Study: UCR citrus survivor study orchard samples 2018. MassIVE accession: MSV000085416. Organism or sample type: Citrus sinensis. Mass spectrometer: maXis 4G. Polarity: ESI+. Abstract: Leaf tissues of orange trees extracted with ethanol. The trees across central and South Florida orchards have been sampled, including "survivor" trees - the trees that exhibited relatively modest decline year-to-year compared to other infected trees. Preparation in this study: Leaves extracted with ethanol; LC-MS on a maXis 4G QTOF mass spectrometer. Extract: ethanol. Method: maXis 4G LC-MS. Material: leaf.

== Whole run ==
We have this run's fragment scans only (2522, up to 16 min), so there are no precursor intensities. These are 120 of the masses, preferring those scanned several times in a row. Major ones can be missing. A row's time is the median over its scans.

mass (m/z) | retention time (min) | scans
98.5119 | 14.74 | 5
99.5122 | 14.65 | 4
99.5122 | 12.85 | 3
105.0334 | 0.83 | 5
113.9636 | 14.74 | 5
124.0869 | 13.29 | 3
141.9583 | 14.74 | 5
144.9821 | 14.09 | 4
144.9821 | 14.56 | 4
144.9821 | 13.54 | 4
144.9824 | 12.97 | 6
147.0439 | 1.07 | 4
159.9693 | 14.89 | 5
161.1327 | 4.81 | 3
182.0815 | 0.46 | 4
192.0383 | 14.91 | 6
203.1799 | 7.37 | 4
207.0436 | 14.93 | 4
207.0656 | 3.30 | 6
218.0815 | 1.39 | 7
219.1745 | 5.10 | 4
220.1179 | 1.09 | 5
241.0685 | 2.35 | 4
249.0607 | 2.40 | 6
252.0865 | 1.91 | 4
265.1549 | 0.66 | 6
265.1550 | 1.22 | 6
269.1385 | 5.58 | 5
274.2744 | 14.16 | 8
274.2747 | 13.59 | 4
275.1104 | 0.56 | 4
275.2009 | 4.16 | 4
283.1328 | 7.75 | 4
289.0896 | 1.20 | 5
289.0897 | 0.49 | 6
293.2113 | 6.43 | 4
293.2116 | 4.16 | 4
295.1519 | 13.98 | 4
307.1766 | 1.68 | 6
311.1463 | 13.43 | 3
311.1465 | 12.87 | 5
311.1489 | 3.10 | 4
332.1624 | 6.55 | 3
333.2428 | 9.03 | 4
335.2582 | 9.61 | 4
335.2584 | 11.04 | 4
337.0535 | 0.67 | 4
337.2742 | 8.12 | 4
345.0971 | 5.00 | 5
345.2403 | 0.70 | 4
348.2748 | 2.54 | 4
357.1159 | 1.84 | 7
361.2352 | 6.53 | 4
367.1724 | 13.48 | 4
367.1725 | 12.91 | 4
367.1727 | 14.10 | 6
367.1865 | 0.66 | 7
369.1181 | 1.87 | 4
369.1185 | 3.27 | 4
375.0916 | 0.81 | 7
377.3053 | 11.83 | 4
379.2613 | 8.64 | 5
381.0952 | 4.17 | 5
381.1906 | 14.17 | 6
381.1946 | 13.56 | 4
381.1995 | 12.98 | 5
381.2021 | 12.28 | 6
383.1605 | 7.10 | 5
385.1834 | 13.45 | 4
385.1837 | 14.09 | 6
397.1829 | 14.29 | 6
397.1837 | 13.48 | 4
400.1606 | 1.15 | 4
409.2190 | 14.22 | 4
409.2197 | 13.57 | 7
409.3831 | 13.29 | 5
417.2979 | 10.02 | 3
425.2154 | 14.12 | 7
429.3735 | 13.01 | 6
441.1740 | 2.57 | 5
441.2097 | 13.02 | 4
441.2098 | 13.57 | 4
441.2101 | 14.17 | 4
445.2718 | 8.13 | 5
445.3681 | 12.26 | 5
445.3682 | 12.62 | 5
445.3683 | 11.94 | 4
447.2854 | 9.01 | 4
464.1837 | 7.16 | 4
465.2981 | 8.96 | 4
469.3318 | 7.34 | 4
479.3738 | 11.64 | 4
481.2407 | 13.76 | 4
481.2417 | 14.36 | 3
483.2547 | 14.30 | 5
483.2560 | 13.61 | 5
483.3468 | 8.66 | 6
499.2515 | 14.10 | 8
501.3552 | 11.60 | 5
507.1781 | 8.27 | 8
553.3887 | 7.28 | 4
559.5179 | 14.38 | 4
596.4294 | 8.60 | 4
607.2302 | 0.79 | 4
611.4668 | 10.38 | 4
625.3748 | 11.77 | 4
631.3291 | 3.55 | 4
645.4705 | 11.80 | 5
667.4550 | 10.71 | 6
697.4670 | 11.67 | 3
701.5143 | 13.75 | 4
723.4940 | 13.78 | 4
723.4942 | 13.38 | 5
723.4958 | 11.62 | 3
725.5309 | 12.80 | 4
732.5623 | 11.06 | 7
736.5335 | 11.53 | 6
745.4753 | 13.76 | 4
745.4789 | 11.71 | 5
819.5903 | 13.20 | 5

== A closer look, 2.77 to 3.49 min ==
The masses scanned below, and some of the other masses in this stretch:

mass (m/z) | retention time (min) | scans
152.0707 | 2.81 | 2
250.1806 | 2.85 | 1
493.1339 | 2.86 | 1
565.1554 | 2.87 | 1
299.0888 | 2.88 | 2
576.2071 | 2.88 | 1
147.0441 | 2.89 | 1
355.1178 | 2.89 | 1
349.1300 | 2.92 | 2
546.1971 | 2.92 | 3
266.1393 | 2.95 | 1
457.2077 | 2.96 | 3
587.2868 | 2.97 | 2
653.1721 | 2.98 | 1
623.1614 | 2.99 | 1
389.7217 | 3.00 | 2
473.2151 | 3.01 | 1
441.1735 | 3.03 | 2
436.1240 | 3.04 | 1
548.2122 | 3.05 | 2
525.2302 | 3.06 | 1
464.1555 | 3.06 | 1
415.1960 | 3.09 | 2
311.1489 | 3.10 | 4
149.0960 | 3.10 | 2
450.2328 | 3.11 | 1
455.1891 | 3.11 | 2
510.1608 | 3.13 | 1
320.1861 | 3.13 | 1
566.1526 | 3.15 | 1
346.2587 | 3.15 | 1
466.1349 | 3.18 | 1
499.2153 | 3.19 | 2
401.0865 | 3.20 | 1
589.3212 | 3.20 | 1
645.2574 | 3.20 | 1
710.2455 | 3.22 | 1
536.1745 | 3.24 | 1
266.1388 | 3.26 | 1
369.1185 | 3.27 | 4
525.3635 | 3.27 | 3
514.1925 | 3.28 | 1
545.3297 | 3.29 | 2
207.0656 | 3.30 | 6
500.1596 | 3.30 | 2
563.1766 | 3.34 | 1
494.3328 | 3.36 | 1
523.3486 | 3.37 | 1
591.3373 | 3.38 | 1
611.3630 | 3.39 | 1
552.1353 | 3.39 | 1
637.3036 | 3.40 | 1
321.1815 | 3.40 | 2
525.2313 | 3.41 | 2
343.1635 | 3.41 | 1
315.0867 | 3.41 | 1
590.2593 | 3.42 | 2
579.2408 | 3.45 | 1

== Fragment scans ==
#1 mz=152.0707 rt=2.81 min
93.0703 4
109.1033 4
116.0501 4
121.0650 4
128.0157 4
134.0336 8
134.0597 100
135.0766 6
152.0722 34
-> Ion C8H10NO2+, likely [M+H]+ of C8H9NO2; structure open. Confidence 0.90.
Annotated peaks: m/z 152.0722 C8H10NO2+ precursor | m/z 134.0597 C8H8NO+ (loss of H2O)
Structure candidates for C8H9NO2 [M+H]+, most likely first: N-Methylanthranilic Acid, CNc1ccccc1C(=O)O: 12% | 2-Amino-3-methylbenzoic acid, Cc1cccc(C(=O)O)c1N: 4% | something else: 84%

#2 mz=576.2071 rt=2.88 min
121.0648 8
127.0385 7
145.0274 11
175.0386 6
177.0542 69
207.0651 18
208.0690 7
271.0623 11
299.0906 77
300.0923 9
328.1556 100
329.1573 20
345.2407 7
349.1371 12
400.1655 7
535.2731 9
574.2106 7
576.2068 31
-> Ion C28H34NO12+, likely [M+H]+ of C28H33NO12; structure open. Confidence 0.83.
Annotated peaks: m/z 576.2068 C28H34NO12+ precursor | m/z 349.1371 C14H23NO9+• | m/z 328.1556 C19H22NO4+ | m/z 299.0906 C17H15O5+ | m/z 207.0651 C11H11O4+ | m/z 177.0542 C10H9O3+ | m/z 175.0386 C10H7O3+ | m/z 127.0385 C6H7O3+ | m/z 121.0648 C8H9O+

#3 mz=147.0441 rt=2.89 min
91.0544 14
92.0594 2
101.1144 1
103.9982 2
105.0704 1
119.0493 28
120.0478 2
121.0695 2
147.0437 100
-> Composition C9H7O2+; not identified further. Confidence 1.00.
Annotated peaks: m/z 147.0437 C9H7O2+ precursor | m/z 119.0493 C8H7O+ (loss of CO) | m/z 91.0544 C7H7+ (loss of C2O2)

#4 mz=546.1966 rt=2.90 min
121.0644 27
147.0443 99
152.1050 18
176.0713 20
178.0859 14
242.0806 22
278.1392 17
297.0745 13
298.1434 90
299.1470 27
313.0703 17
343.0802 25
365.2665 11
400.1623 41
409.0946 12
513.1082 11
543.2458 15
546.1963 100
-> Ion C27H32NO11+, likely [M+H]+ of C27H31NO11; structure open. Confidence 0.81.
Annotated peaks: m/z 546.1963 C27H32NO11+ precursor | m/z 343.0802 C18H15O7+ | m/z 313.0703 C17H13O6+ | m/z 298.1434 C18H20NO3+ | m/z 278.1392 C15H20NO4+ | m/z 242.0806 C14H12NO3+ | m/z 178.0859 C10H12NO2+ | m/z 176.0713 C10H10NO2+ | m/z 147.0443 C9H7O2+ | m/z 121.0644 C8H9O+
Structure candidates for C27H31NO11 [M+H]+, most likely first: CN(CCc1ccc(OC2OC(COC(=O)CC(=O)O)C(O)C(O)C2O)cc1)C(=O)C=Cc1ccc(O)cc1 (in silico): 15% | something else: 85%

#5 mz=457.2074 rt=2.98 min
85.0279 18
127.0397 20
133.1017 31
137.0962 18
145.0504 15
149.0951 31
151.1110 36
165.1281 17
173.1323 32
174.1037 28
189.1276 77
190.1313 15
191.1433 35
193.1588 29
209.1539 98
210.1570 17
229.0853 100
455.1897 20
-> Ion C22H33O10+, likely [M+H]+ of C22H32O10; structure open. Confidence 0.93.
Annotated peaks: m/z 229.0853 C14H13O3+ | m/z 209.1539 C13H21O2+ | m/z 193.1588 C13H21O+ | m/z 191.1433 C13H19O+ | m/z 189.1276 C13H17O+ | m/z 174.1037 C12H14O+• | m/z 173.1323 C13H17+ | m/z 165.1281 C11H17O+ | m/z 151.1110 C10H15O+ | m/z 145.0504 C6H9O4+ | m/z 137.0962 C9H13O+ | m/z 133.1017 C10H13+ | m/z 127.0397 C6H7O3+ | m/z 85.0279 C4H5O2+
Structure candidates for C22H32O10 [M+H]+, most likely first: CC1=CC(=O)CC(C)(C)C1C=CC(C)OC1OC(COC(=O)CC(=O)O)C(O)C(O)C1O (in silico): 19% | something else: 81%

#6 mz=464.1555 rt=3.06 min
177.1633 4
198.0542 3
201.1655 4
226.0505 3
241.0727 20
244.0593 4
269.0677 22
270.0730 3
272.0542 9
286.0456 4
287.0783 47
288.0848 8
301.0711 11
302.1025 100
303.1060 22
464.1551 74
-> Ion C22H26NO10+, likely [M+H]+ of C22H25NO10; structure open. Confidence 0.96. Likely class: Quinolines and derivatives.
Annotated peaks: m/z 464.1551 C22H26NO10+ precursor | m/z 302.1025 C16H16NO5+ | m/z 301.0711 C16H13O6+ | m/z 287.0783 C15H13NO5+• | m/z 269.0677 C15H11NO4+• | m/z 241.0727 C14H11NO3+•

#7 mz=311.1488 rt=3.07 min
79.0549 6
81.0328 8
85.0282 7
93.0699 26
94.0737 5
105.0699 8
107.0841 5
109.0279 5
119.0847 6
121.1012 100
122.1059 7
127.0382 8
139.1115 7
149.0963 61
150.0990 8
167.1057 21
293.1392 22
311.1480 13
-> Composition C16H23O6+; not identified further. Confidence 1.00.
Annotated peaks: m/z 311.1480 C16H23O6+ precursor | m/z 293.1392 C16H21O5+ (loss of H2O) | m/z 149.0963 C10H13O+ | m/z 139.1115 C9H15O+ | m/z 127.0382 C6H7O3+ | m/z 121.1012 C9H13+ | m/z 119.0847 C9H11+ | m/z 109.0279 C6H5O2+ | m/z 105.0699 C8H9+ | m/z 93.0699 C7H9+ | m/z 85.0282 C4H5O2+ | m/z 81.0328 C5H5O+ | m/z 79.0549 C6H7+

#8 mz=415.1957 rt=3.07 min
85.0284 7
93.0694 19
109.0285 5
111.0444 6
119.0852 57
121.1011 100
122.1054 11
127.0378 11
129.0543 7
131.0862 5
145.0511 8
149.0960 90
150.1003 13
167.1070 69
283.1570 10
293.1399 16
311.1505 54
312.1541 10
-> Composition C20H31O9+; not identified further. Confidence 0.99.
Annotated peaks: m/z 167.1070 C10H15O2+ | m/z 149.0960 C10H13O+ | m/z 131.0862 C10H11+ | m/z 129.0543 C6H9O3+ | m/z 121.1011 C9H13+ | m/z 119.0852 C9H11+ | m/z 111.0444 C6H7O2+ | m/z 109.0285 C6H5O2+ | m/z 93.0694 C7H9+ | m/z 85.0284 C4H5O2+

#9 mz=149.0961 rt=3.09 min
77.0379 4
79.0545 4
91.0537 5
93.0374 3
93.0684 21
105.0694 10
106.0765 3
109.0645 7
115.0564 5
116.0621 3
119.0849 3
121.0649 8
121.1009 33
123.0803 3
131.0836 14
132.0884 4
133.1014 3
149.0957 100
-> Composition C10H13O+; not identified further. Confidence 1.00.
Annotated peaks: m/z 149.0957 C10H13O+ precursor | m/z 123.0803 C8H11O+ (loss of C2H2) | m/z 121.1009 C9H13+ (loss of CO) | m/z 121.0649 C8H9O+ (loss of C2H4) | m/z 119.0849 C9H11+ (loss of CH2O) | m/z 109.0645 C7H9O+ (loss of C3H4) | m/z 105.0694 C8H9+ (loss of C2H4O) | m/z 91.0537 C7H7+ (loss of C3H6O) | m/z 79.0545 C6H7+ (loss of C4H6O) | m/z 77.0379 C6H5+ (loss of C4H8O)

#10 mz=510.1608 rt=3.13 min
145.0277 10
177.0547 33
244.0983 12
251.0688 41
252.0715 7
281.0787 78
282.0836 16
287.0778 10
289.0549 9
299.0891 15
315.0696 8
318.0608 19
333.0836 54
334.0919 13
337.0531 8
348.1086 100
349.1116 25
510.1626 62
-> Ion C23H28NO12+, likely [M+H]+ of C23H27NO12; structure open. Confidence 0.92. Likely class: Quinolines and derivatives.
Annotated peaks: m/z 510.1626 C23H28NO12+ precursor | m/z 348.1086 C17H18NO7+ | m/z 334.0919 C16H16NO7+ | m/z 333.0836 C16H15NO7+• | m/z 318.0608 C15H12NO7+ | m/z 289.0549 C11H13O9+ | m/z 177.0547 C10H9O3+ | m/z 145.0277 C9H5O2+

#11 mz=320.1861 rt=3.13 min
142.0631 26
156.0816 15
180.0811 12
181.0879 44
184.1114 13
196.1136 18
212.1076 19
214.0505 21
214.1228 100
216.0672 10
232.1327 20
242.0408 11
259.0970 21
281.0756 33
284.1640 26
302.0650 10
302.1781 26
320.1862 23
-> Ion formula probably C18H26NO4+. This scan alone may not settle the call.

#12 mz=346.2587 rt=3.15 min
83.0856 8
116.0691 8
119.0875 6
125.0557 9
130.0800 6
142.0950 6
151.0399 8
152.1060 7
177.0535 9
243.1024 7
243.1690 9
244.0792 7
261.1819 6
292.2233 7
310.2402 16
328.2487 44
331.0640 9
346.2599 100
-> Ion C18H36NO5+, likely [M+H]+ of C18H35NO5; structure open.

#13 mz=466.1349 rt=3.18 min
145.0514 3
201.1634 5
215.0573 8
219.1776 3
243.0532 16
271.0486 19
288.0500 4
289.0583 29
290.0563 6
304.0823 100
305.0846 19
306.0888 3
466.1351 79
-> Ion C21H24NO11+, likely [M+H]+ of C21H23NO11; structure open. Confidence 0.97. Likely class: Quinolines and derivatives.
Annotated peaks: m/z 466.1351 C21H24NO11+ precursor | m/z 304.0823 C15H14NO6+ | m/z 289.0583 C14H11NO6+• | m/z 288.0500 C14H10NO6+ | m/z 271.0486 C14H9NO5+• | m/z 243.0532 C13H9NO4+• | m/z 201.1634 C15H21+

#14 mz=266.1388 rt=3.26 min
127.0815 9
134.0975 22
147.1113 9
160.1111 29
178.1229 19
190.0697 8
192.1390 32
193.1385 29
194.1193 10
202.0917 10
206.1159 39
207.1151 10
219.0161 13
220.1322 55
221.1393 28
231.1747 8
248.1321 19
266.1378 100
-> Composition C14H20NO4+; not identified further.

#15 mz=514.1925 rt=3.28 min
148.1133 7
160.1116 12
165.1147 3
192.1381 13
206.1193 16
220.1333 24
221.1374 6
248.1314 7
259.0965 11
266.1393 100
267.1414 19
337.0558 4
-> Ion formula probably C23H32NO12+. This ion alone may not settle the call. Confidence 0.66.
Annotated peaks: m/z 266.1393 C14H20NO4+ | m/z 259.0965 C15H15O4+ | m/z 220.1333 C13H18NO2+ | m/z 192.1381 C12H18NO+ | m/z 160.1116 C11H14N+

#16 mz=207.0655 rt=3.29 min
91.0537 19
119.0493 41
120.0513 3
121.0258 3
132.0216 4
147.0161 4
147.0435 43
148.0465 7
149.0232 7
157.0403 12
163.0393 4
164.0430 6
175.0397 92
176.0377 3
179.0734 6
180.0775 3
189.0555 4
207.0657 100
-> Composition C11H11O4+; not identified further. Confidence 1.00. Likely class: Cinnamic acids and derivatives. May be an in-source fragment.
Annotated peaks: m/z 207.0657 C11H11O4+ precursor | m/z 189.0555 C11H9O3+ (loss of H2O) | m/z 175.0397 C10H7O3+ (loss of CH4O) | m/z 163.0393 C9H7O3+ (loss of C2H4O) | m/z 149.0232 C8H5O3+ (loss of C3H6O) | m/z 147.0435 C9H7O2+ (loss of C2H4O2) | m/z 119.0493 C8H7O+ (loss of C3H4O3) | m/z 91.0537 C7H7+

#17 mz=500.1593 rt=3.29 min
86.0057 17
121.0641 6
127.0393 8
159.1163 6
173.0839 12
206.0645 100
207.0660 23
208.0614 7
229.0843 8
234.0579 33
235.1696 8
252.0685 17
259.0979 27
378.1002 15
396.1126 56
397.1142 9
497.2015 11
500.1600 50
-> Fragments with one fitting formula: 159.1163 C12H15+, 127.0393 C6H7O3+. No formula scored well. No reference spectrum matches.

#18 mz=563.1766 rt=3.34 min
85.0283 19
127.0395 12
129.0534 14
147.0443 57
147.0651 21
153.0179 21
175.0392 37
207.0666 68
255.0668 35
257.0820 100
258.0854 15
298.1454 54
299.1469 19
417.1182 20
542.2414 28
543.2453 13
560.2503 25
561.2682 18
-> Composition C27H31O13+; not identified further.

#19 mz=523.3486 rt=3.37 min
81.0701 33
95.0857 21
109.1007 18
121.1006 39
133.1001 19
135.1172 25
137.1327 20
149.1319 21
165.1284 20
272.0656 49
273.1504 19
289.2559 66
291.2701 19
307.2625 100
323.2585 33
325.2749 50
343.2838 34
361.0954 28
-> Ion formula probably C26H51O10+.

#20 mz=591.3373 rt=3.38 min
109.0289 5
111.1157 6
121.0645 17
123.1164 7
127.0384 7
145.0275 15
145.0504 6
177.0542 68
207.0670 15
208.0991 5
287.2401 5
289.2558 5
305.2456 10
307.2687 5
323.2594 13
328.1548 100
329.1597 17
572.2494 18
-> Fragments with one fitting formula: 123.1164 C9H15+, 121.0645 C8H9O+. No formula scored well. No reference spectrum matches.

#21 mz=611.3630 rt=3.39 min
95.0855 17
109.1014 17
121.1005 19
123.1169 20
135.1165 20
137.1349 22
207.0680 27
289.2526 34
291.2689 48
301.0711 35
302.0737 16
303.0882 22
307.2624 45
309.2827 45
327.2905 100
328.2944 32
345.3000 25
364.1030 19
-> Fragments with one fitting formula: 135.1165 C10H15+, 123.1169 C9H15+, 109.1014 C8H13+, 95.0855 C7H11+. No formula scored well. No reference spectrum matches.

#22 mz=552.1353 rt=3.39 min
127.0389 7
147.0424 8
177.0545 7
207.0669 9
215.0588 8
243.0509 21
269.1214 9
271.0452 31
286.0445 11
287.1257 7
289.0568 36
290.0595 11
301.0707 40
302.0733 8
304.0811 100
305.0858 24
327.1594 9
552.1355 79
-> Ion formula probably C24H26NO14+. Confidence 0.83.
Annotated peaks: m/z 552.1355 C24H26NO14+ precursor | m/z 327.1594 C20H23O4+ | m/z 304.0811 C15H14NO6+ | m/z 301.0707 C16H13O6+ | m/z 271.0452 C11H11O8+ | m/z 243.0509 C10H11O7+ | m/z 177.0545 C10H9O3+ | m/z 127.0389 C6H7O3+

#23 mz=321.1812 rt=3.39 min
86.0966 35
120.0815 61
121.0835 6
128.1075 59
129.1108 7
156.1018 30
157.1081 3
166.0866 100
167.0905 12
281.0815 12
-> Ion C17H25N2O4+, likely [M+H]+ of C17H24N2O4; structure open. Confidence 0.99. Likely class: Carboxylic acids and derivatives.
Annotated peaks: m/z 166.0866 C9H12NO2+ | m/z 156.1018 C8H14NO2+ | m/z 128.1075 C7H14NO+ | m/z 120.0815 C8H10N+ | m/z 86.0966 C5H12N+
Structure candidates for C17H24N2O4 [M+H]+, most likely first: CC(=O)NC(CC(C)C)C(=O)NC(Cc1ccccc1)C(=O)O: 20% | CCC(C)C(NC(C)=O)C(=O)NC(Cc1ccccc1)C(=O)O (in silico): 16% | something else: 64%

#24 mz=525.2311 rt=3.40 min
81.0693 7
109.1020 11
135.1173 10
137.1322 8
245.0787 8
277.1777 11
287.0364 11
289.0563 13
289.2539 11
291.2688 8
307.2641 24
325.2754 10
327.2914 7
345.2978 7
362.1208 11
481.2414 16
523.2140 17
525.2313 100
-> Ion formula probably C24H38NaO11+. Confidence 0.82.
Annotated peaks: m/z 525.2313 C24H38NaO11+ precursor | m/z 481.2414 C23H38NaO9+ (loss of CO2) | m/z 362.1208 C15H22O10+• | m/z 307.2641 C20H35O2+ | m/z 291.2688 C20H35O+ | m/z 289.2539 C20H33O+ | m/z 289.0563 C11H13O9+ | m/z 287.0364 C9H12NaO9+ | m/z 277.1777 C15H26NaO3+ | m/z 245.0787 C12H14NaO4+ | m/z 137.1322 C10H17+ | m/z 135.1173 C10H15+ | m/z 109.1020 C8H13+ | m/z 81.0693 C6H9+

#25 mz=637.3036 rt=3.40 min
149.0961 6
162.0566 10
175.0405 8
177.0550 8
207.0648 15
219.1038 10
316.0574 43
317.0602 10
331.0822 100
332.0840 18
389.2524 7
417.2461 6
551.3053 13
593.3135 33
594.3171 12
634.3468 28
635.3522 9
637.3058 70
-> Mass differences fit CO2 to 593.3135. Fragments with one fitting formula: 149.0961 C10H13O+. No formula scored well. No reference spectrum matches.

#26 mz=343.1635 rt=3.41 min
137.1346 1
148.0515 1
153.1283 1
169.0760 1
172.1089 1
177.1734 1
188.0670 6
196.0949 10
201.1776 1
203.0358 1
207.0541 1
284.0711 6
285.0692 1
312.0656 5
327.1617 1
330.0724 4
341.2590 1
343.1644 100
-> Comes out with scan 23, and the two masses fit one molecule, C17H24N2O4, as [M+H]+ there and [M+Na]+ here. So this ion is probably C17H24N2NaO4+.

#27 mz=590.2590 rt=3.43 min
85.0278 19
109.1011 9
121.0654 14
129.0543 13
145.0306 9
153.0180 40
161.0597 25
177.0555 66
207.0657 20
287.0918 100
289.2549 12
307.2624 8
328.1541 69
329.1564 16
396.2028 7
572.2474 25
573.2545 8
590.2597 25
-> Ion formula probably C30H40NO11+. Confidence 0.78.
Annotated peaks: m/z 590.2597 C30H40NO11+ precursor | m/z 572.2474 C30H38NO10+ (loss of H2O) | m/z 396.2028 C20H30NO7+ | m/z 328.1541 C19H22NO4+ | m/z 307.2624 C20H35O2+ | m/z 287.0918 C16H15O5+ | m/z 207.0657 C11H11O4+ | m/z 177.0555 C10H9O3+ | m/z 161.0597 C10H9O2+ | m/z 153.0180 C7H5O4+ | m/z 129.0543 C6H9O3+ | m/z 121.0654 C8H9O+ | m/z 109.1011 C8H13+ | m/z 85.0278 C4H5O2+

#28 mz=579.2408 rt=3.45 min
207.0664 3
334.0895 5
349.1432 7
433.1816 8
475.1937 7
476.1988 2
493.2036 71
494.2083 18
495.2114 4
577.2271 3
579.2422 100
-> Ion C27H40NaO12+, likely [M+Na]+ of C27H40O12; structure open. This ion alone may not settle the call. Confidence 0.88.
Annotated peaks: m/z 579.2422 C27H40NaO12+ precursor | m/z 493.2036 C23H34NaO10+ (loss of C4H6O2) | m/z 475.1937 C23H32NaO9+ | m/z 433.1816 C21H30NaO8+

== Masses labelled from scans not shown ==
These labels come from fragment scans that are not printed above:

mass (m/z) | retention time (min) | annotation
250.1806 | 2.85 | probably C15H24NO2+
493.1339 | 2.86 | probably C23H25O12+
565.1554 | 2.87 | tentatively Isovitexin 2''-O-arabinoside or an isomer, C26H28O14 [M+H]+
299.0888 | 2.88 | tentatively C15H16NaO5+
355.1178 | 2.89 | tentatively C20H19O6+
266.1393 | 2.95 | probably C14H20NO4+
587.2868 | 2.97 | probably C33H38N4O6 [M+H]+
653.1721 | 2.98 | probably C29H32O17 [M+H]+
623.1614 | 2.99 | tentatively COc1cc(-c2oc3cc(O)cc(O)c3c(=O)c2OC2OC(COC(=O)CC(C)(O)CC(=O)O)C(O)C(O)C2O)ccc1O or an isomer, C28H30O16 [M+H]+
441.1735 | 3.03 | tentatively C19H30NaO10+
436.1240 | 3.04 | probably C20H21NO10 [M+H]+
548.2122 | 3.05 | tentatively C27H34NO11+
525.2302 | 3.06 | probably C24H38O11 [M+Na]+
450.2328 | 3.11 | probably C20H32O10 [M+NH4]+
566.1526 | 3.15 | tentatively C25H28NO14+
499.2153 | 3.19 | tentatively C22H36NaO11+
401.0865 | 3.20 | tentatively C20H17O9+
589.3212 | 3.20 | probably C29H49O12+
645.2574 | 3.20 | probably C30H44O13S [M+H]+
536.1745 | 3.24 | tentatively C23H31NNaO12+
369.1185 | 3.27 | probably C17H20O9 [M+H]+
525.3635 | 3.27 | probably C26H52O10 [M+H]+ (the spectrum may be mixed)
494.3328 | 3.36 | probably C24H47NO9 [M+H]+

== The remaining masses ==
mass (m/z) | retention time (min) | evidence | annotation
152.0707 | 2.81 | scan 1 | probably C8H9NO2 [M+H]+
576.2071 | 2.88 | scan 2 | probably C28H33NO12 [M+H]+
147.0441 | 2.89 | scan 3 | C9H7O2+
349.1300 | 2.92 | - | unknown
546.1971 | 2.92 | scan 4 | probably C27H31NO11 [M+H]+
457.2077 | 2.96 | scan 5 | probably C22H32O10 [M+H]+
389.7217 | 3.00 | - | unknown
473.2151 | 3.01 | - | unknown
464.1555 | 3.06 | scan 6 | probably C22H25NO10 [M+H]+
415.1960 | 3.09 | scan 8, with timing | probably [M+H-H2O]+ of the molecule that gives 450.2328 (C20H32O10)
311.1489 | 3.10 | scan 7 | C16H23O6+
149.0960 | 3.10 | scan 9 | C10H13O+
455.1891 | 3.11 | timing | probably [M+Na]+ of the molecule that gives 450.2328 (C20H32O10)
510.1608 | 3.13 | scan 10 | probably C23H27NO12 [M+H]+
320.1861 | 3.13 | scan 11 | tentatively C18H26NO4+
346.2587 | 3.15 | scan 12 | probably C18H35NO5 [M+H]+
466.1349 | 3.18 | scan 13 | probably C21H23NO11 [M+H]+
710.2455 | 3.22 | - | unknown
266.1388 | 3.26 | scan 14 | probably C14H20NO4+
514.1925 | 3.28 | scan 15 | tentatively C23H32NO12+
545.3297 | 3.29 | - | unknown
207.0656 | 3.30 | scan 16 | C11H11O4+
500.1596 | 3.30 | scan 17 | unknown
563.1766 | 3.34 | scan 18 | probably C27H31O13+
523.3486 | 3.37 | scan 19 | tentatively C26H51O10+
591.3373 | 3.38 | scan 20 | unknown
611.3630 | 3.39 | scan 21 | unknown
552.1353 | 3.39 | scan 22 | tentatively C24H26NO14+
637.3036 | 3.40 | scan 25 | unknown
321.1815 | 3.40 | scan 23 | probably C17H24N2O4 [M+H]+
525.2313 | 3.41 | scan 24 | tentatively C24H38NaO11+
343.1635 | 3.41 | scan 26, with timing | probably [M+Na]+ of the molecule that gives 321.1815 (C17H24N2O4)
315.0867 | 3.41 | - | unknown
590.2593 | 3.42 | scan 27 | tentatively C30H40NO11+
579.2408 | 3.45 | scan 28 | probably C27H40O12 [M+Na]+

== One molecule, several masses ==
- At 3.11 min, 3 masses probably come from one molecule, C20H32O10: 450.2328 [M+NH4]+, 455.1891 [M+Na]+ and 415.1960 [M+H-H2O]+.
- At 3.40 min, 2 masses probably come from one molecule, C17H24N2O4: 321.1815 [M+H]+ and 343.1635 [M+Na]+.